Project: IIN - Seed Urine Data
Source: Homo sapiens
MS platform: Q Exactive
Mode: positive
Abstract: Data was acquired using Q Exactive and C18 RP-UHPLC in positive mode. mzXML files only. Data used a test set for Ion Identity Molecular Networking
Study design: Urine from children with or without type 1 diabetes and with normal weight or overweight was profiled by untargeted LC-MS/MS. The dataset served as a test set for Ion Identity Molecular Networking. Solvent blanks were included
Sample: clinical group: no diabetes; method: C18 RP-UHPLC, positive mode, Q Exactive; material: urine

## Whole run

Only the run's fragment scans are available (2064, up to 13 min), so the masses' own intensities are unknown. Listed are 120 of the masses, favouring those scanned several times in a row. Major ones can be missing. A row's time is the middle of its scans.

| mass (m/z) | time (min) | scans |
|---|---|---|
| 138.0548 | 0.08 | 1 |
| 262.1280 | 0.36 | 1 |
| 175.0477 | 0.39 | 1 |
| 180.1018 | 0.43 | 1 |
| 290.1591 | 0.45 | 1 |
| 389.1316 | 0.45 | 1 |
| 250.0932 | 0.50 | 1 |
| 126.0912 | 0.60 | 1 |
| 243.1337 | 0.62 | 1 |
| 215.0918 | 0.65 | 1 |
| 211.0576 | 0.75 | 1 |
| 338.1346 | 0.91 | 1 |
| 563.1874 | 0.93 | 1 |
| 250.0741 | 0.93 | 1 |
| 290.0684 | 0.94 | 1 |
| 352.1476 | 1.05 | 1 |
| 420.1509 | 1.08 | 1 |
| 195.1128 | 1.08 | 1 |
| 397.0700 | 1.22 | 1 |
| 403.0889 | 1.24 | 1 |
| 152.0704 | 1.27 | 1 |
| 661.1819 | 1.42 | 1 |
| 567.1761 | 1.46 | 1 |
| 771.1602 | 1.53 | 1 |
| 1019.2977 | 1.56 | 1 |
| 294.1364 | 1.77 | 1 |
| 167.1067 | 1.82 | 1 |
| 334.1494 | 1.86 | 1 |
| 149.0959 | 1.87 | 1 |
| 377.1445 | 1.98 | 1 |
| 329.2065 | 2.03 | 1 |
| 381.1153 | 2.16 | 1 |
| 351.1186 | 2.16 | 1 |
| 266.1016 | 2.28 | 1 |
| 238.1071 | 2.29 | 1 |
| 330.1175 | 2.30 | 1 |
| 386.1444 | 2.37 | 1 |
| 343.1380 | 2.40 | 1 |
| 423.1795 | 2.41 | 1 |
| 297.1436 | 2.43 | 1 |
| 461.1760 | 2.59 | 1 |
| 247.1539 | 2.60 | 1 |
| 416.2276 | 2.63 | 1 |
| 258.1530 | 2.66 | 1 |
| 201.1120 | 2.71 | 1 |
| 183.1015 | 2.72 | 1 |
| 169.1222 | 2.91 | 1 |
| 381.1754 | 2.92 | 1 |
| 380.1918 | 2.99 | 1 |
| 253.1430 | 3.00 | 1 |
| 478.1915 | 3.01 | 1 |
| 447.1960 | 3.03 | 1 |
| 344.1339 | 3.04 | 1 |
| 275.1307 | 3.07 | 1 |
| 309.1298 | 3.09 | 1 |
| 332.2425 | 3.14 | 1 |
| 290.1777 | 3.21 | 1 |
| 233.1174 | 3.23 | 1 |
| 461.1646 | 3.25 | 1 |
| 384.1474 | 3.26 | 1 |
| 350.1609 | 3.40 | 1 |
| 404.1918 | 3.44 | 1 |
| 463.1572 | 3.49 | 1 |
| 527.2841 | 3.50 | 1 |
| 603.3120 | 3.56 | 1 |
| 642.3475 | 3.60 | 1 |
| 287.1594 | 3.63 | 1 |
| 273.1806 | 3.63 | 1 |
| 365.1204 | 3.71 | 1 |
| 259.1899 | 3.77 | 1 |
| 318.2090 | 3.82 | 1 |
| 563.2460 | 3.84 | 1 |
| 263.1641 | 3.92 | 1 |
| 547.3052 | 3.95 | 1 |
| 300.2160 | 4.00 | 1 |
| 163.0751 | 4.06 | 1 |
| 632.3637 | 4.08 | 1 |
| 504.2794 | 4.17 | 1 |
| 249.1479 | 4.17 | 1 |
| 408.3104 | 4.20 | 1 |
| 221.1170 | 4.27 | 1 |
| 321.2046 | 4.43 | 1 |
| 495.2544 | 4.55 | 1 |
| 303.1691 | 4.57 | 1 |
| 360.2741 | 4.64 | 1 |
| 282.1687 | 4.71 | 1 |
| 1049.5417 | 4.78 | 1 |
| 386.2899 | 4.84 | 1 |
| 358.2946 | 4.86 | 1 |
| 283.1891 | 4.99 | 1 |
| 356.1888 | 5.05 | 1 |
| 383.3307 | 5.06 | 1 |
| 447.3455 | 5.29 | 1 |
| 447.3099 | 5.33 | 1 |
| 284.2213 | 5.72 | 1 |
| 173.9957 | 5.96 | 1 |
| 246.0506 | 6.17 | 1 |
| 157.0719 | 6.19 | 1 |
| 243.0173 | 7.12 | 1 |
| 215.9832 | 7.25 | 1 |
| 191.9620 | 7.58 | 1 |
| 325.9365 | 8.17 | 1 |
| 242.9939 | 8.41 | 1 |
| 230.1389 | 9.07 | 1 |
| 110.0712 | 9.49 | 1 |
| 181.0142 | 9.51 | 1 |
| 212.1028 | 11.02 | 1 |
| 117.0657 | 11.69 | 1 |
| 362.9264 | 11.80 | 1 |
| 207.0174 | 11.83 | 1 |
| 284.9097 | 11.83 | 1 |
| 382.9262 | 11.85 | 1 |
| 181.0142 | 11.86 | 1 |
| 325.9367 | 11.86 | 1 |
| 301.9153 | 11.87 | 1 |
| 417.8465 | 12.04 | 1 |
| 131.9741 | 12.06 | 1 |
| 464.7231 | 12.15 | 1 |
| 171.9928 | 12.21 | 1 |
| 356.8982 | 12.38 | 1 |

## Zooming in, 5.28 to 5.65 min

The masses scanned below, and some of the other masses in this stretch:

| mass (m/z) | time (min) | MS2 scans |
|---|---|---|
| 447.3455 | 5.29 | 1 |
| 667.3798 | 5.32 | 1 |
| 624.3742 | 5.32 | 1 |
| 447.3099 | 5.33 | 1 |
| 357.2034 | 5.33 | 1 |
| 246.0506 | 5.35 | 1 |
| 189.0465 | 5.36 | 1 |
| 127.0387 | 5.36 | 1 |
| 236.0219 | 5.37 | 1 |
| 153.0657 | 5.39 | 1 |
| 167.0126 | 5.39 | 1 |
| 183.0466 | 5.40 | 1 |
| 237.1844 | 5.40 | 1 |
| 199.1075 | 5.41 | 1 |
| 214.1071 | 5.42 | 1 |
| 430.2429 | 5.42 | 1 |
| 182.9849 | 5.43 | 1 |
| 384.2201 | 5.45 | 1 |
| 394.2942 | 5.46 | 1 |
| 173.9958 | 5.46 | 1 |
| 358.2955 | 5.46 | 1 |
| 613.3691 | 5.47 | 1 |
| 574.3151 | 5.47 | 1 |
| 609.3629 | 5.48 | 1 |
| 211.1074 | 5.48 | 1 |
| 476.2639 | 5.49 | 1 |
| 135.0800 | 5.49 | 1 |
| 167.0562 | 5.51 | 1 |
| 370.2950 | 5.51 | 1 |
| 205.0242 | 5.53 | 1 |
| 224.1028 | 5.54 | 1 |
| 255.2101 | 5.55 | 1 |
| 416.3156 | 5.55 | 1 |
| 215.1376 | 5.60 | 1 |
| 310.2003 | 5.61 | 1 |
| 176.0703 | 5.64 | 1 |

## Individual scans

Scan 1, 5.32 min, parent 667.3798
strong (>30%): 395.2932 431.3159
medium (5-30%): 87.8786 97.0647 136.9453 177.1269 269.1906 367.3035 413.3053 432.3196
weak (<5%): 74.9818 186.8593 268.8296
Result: Formula candidates: C34H55N2O11+ 0.13.

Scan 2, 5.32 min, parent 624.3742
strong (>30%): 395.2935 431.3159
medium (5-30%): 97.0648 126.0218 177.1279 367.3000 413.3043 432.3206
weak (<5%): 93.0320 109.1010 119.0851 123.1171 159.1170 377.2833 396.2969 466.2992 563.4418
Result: Likely formula C33H50O10 ([M+NH4]+, ion C33H54NO10+). (p = 0.72).
Annotated peaks:
97.0648 = C6H9O+
159.1170 = C12H15+
177.1279 = C12H17O+
367.3000 = C26H39O+
395.2935 = C27H39O2+
413.3043 = C27H41O3+
431.3159 = C27H43O4+

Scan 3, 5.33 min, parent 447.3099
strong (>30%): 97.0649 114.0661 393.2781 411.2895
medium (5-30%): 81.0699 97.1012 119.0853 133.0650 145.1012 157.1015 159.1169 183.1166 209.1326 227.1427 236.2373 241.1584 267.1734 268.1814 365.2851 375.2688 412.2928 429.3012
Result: Likely formula C27H42O5 ([M+H]+, ion C27H43O5+). (p = 0.78). Likely class: Steroids and steroid derivatives.
Annotated peaks:
81.0699 = C6H9+
97.0649 = C6H9O+
97.1012 = C7H13+
119.0853 = C9H11+
133.0650 = C9H9O+
145.1012 = C11H13+
157.1015 = C12H13+
159.1169 = C12H15+
183.1166 = C14H15+
209.1326 = C16H17+
227.1427 = C16H19O+
241.1584 = C17H21O+
268.1814 = C19H24O+•
365.2851 = C26H37O+
375.2688 = C27H35O+
393.2781 = C27H37O2+
411.2895 = C27H39O3+
429.3012 = C27H41O4+
Chance of each structure for C27H42O5 [M+H]+:
7alpha,12alpha-dihydroxy-3-oxocholest-4-en-27-oic acid, CC(CCCC(C)C1CCC2C3C(O)CC4=CC(=O)CCC4(C)C3CC(O)C12C)C(=O)O (35%)
CC(CCC(O)C(C)C(=O)O)C1CCC2C3C(O)CC4=CC(=O)CCC4(C)C3CCC12C (7%)
none of these (58%)

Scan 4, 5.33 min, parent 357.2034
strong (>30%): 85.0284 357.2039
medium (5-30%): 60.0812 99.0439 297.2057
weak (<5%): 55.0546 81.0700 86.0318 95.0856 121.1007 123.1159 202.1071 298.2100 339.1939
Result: Ion formula probably C20H30NaO4+. This spectrum alone may not be enough to confirm it. (p = 0.65).
Annotated peaks:
85.0284 = C4H5O2+
99.0439 = C5H7O2+
297.2057 = C17H29O4+
357.2039 = precursor
Chance of each structure for C20H30O4 [M+Na]+:
CC=C(C)C(=O)OC1C=C(C(=O)O)CCC=C(C)CCCC1(C)C (15%)
Lapidine, CC=C(C)C(=O)OC1CC(C)=CC(=O)C2(C)CCC(O)(C(C)C)C12 (5%)
none of these (80%)

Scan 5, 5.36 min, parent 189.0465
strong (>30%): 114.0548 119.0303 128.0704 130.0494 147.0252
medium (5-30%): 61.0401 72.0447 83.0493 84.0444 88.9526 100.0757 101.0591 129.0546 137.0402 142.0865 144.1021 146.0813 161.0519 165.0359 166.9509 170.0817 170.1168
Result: Losses from the precursor: CO to 161.0519. Small ions: 130.0494 C5H8NO3+, 129.0546 C6H9O3+, 114.0548 C5H8NO2+.

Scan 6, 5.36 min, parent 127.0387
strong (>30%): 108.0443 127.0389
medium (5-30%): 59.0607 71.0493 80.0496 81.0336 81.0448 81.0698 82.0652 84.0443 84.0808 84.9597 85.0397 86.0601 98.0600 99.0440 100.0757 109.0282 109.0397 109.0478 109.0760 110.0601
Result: Losses from the precursor: H2O to 109.0282, CO to 99.0440, CH2O2 to 81.0336. Small ions: 99.0440 C5H7O2+, 85.0397 C3H5N2O+, 81.0448 C4H5N2+, 81.0336 C5H5O+, 71.0493 C4H7O+.

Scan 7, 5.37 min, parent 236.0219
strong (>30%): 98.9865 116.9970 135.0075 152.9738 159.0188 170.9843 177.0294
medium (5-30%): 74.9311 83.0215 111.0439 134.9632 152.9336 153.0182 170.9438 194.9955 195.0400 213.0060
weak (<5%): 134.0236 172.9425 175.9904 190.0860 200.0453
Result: Reads as calcium adduct ion (CaC7H8N4O3+). (p = 0.57)

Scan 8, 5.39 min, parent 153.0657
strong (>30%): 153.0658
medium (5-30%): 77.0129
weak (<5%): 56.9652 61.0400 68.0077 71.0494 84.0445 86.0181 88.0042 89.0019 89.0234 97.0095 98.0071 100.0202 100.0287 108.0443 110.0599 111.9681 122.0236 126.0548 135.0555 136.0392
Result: Likely N1-Methyl-2-pyridone-5-carboxamide, Cn1cc(C(N)=O)ccc1=O (C7H8N2O2, [M+H]+). (p = 0.86).
Annotated peaks:
71.0494 = C4H7O+
77.0129 = C4HN2+
84.0445 = C4H6NO+
108.0443 = C6H6NO+
110.0599 = C6H8NO+
122.0236 = C6H4NO2+
126.0548 = C6H8NO2+
135.0555 = C7H7N2O+
136.0392 = C7H6NO2+
153.0658 = precursor
Chance of each structure for C7H8N2O2 [M+H]+:
N1-Methyl-2-pyridone-5-carboxamide, Cn1cc(C(N)=O)ccc1=O (86%)
none of these (14%)

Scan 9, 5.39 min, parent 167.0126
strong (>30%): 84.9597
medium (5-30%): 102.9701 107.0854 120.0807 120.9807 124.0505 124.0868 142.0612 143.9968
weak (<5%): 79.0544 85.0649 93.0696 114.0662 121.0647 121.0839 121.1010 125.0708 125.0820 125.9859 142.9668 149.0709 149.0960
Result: Likely inorganic or metal-containing ion. This scan alone may not settle the call. (p = 0.78)

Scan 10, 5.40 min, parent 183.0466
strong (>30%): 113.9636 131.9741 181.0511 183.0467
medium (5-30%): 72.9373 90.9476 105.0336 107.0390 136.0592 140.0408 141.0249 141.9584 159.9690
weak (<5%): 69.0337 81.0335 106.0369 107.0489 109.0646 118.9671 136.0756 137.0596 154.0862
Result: Reads as iron adduct ion (FeC8H15O+). (p = 0.73)

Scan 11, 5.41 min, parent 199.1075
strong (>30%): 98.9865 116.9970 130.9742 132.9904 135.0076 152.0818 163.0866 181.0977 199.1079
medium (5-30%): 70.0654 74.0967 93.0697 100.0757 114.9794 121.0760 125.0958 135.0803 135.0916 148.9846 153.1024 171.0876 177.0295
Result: Ion formula probably C9H15N2O3+. This scan alone may not settle the call. Some main peaks are unassigned, so the spectrum may be mixed.

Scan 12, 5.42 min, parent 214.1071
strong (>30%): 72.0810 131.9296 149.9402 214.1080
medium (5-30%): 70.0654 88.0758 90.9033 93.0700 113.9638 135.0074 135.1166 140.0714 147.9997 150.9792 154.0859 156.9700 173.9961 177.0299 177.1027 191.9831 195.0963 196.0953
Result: Ion formula probably C10H16NO4+. This scan alone may not settle the call.

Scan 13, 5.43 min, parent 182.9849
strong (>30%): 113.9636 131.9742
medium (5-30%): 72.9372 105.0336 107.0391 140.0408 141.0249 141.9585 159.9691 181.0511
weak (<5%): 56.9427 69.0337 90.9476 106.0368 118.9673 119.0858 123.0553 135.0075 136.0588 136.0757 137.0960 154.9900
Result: Likely inorganic or metal-containing ion. This scan alone may not settle the call. (p = 0.78)

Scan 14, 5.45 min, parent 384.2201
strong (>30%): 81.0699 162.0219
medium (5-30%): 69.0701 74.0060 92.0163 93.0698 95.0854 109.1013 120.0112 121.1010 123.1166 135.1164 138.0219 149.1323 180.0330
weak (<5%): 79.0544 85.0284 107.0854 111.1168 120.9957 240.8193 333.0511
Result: Likely formula C20H33NO4S ([M+H]+, ion C20H34NO4S+). (p = 0.96).
Annotated peaks:
69.0701 = C5H9+
74.0060 = C2H4NS+
81.0699 = C6H9+
92.0163 = C2H6NOS+
93.0698 = C7H9+
95.0854 = C7H11+
109.1013 = C8H13+
120.0112 = C3H6NO2S+
120.9957 = C3H5O3S+
121.1010 = C9H13+
123.1166 = C9H15+
135.1164 = C10H15+
138.0219 = C3H8NO3S+
149.1323 = C11H17+
162.0219 = C5H8NO3S+
180.0330 = C5H10NO4S+

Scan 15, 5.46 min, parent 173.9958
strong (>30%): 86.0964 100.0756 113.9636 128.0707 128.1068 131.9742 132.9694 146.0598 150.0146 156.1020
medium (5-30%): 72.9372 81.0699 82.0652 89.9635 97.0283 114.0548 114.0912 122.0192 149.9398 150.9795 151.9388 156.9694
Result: Losses from the precursor: NH3 to 156.9694. Small ions: 97.0283 C5H5O2+.

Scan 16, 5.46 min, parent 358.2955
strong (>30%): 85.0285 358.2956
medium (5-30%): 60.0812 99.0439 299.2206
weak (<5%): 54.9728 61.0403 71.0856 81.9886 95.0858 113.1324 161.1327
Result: Fragments are those of a acylcarnitine. Mass fits CAR 13:0, C20H39NO4, as [M+H]+. Branching and the place of the chain on the backbone are not determined.
Annotated peaks:
60.0812 = C3H10N+
85.0285 = C4H5O2+
99.0439 = C5H7O2+
299.2206 = C17H31O4+
358.2956 = precursor

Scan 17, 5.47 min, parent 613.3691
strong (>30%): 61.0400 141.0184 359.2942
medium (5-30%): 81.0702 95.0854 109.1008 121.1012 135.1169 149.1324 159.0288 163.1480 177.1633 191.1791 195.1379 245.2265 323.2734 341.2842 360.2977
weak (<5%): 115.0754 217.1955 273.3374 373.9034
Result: Small ions: 163.1480 C12H19+, 149.1324 C11H17+, 141.0184 C6H5O4+, 135.1169 C10H15+, 121.1012 C9H13+, 109.1008 C8H13+, 95.0854 C7H11+, 81.0702 C6H9+.

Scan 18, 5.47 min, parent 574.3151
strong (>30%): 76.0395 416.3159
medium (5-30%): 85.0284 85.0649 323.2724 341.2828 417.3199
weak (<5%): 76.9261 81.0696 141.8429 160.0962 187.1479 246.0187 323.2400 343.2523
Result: Small ions: 85.0649 C5H9O+, 85.0284 C4H5O2+, 76.0395 C2H6NO2+. Formula candidates: C27H48N3O8S+ 0.19.

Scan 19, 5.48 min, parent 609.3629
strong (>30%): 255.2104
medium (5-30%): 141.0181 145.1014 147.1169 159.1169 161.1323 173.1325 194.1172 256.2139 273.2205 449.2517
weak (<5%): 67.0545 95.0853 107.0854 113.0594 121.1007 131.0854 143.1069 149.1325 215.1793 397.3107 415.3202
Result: Likely formula C33H52O10 ([M+H]+, ion C33H53O10+). (p = 0.98).
Annotated peaks:
141.0181 = C6H5O4+
145.1014 = C11H13+
147.1169 = C11H15+
159.1169 = C12H15+
161.1323 = C12H17+
173.1325 = C13H17+
255.2104 = C19H27+
273.2205 = C19H29O+
397.3107 = C27H41O2+
449.2517 = C25H37O7+

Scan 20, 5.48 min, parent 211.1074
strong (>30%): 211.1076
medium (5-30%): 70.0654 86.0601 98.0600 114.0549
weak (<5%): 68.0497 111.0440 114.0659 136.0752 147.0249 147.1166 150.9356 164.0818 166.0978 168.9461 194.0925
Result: Tentatively Cyclic-Pro-hyp, O=C1C2CC(O)CN2C(=O)C2CCCN12 or a related isomer (C10H14N2O3, [M+H]+). (p = 0.61). Likely class: Carboxylic acids and derivatives.
Annotated peaks:
70.0654 = C4H8N+
86.0601 = C4H8NO+
98.0600 = C5H8NO+
111.0440 = C6H7O2+
114.0549 = C5H8NO2+
211.1076 = precursor

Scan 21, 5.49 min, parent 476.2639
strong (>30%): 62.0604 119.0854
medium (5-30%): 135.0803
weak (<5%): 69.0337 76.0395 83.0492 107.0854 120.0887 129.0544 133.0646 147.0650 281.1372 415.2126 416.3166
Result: Formula candidates: C26H38NO7+ 0.85. Assuming C26H38NO7+: assigned product ions: 135.0803 C9H11O+, 119.0854 C9H11+, 107.0854 C8H11+.

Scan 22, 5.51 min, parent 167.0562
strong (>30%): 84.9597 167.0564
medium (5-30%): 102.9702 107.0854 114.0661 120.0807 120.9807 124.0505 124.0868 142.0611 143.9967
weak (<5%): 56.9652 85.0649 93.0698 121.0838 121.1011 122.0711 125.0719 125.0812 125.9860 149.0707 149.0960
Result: Likely formula C6H6N4O2 ([M+H]+, ion C6H7N4O2+). Some main peaks are unassigned, so the spectrum may be mixed.

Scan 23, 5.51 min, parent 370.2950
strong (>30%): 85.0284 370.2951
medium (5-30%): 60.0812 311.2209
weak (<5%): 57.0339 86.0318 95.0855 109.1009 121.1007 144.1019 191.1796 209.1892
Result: Likely formula C21H40NO4 ([M]+, ion C21H40NO4+). (p = 0.89). Likely class: Fatty Acyls.
Annotated peaks:
60.0812 = C3H10N+
85.0284 = C4H5O2+
311.2209 = C18H31O4+
370.2951 = precursor

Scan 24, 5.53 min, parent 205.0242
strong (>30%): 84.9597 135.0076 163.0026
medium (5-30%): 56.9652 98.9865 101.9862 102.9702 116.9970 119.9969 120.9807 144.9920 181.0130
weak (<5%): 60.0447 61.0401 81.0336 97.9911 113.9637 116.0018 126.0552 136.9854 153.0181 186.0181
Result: Reads as calcium adduct ion (CaC3H9N4O4+). (p = 0.82)

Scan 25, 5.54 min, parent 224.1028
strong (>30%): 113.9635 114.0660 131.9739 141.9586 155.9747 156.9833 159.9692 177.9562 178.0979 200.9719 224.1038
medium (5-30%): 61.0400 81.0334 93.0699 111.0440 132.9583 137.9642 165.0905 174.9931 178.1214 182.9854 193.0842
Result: Ion formula probably C10H14N3O3+. This spectrum alone may not be enough to confirm it. Some main peaks are unassigned, so the spectrum may be mixed.

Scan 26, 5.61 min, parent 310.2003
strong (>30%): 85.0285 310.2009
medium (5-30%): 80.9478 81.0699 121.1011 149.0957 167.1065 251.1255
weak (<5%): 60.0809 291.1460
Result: The ion is C17H28NO4+. (p = 1.00).
Annotated peaks:
81.0699 = C6H9+
85.0285 = C4H5O2+
121.1011 = C9H13+
149.0957 = C10H13O+
167.1065 = C10H15O2+
310.2009 = precursor

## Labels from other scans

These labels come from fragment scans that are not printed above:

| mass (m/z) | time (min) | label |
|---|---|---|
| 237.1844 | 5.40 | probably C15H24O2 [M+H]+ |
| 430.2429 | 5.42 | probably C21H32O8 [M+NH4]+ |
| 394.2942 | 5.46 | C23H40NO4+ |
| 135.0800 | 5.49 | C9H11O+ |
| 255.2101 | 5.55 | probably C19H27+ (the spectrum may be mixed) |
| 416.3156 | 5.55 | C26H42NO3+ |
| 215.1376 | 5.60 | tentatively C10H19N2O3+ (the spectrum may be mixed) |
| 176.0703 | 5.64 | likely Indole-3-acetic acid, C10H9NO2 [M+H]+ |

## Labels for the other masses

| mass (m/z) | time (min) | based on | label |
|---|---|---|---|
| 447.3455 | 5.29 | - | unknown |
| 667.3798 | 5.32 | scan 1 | unknown |
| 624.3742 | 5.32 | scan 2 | probably C33H50O10 [M+NH4]+ |
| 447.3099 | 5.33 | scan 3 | probably C27H42O5 [M+H]+ |
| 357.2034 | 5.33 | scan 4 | tentatively C20H30NaO4+ |
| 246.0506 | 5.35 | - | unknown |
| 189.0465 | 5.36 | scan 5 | unknown |
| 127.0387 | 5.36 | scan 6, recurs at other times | unknown (perhaps background, or a peak's tail) |
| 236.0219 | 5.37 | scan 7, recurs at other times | probably a calcium adduct ion (perhaps background, or a peak's tail) |
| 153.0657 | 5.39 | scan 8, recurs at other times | likely N1-Methyl-2-pyridone-5-carboxamide, C7H8N2O2 [M+H]+ (perhaps background, or a peak's tail) |
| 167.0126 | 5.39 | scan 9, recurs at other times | probably an inorganic or metal-containing ion (perhaps background, or a peak's tail) |
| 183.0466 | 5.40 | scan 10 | probably an iron adduct ion |
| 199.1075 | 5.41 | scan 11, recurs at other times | tentatively C9H15N2O3+ (the spectrum may be mixed) (perhaps background, or a peak's tail) |
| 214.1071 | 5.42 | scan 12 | tentatively C10H16NO4+ |
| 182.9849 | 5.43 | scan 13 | probably an inorganic or metal-containing ion |
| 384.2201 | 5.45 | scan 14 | probably C20H33NO4S [M+H]+ |
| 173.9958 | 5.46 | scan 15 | unknown |
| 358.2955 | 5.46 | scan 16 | CAR 13:0, C20H39NO4 [M+H]+ |
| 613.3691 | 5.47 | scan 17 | unknown |
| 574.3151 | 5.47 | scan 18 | unknown |
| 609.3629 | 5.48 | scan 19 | probably C33H52O10 [M+H]+ |
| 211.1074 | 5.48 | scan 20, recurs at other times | tentatively Cyclic-Pro-hyp or an isomer, C10H14N2O3 [M+H]+ (perhaps background, or a peak's tail) |
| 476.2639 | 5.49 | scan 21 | unknown |
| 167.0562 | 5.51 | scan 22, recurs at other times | probably C6H6N4O2 [M+H]+ (the spectrum may be mixed) (perhaps background, or a peak's tail) |
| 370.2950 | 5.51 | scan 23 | probably C21H40NO4 [M]+ |
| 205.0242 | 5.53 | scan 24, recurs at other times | probably a calcium adduct ion (perhaps background, or a peak's tail) |
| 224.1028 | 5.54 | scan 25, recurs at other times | tentatively C10H14N3O3+ (the spectrum may be mixed) (perhaps background, or a peak's tail) |
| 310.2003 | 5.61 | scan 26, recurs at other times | C17H28NO4+ (perhaps background, or a peak's tail) |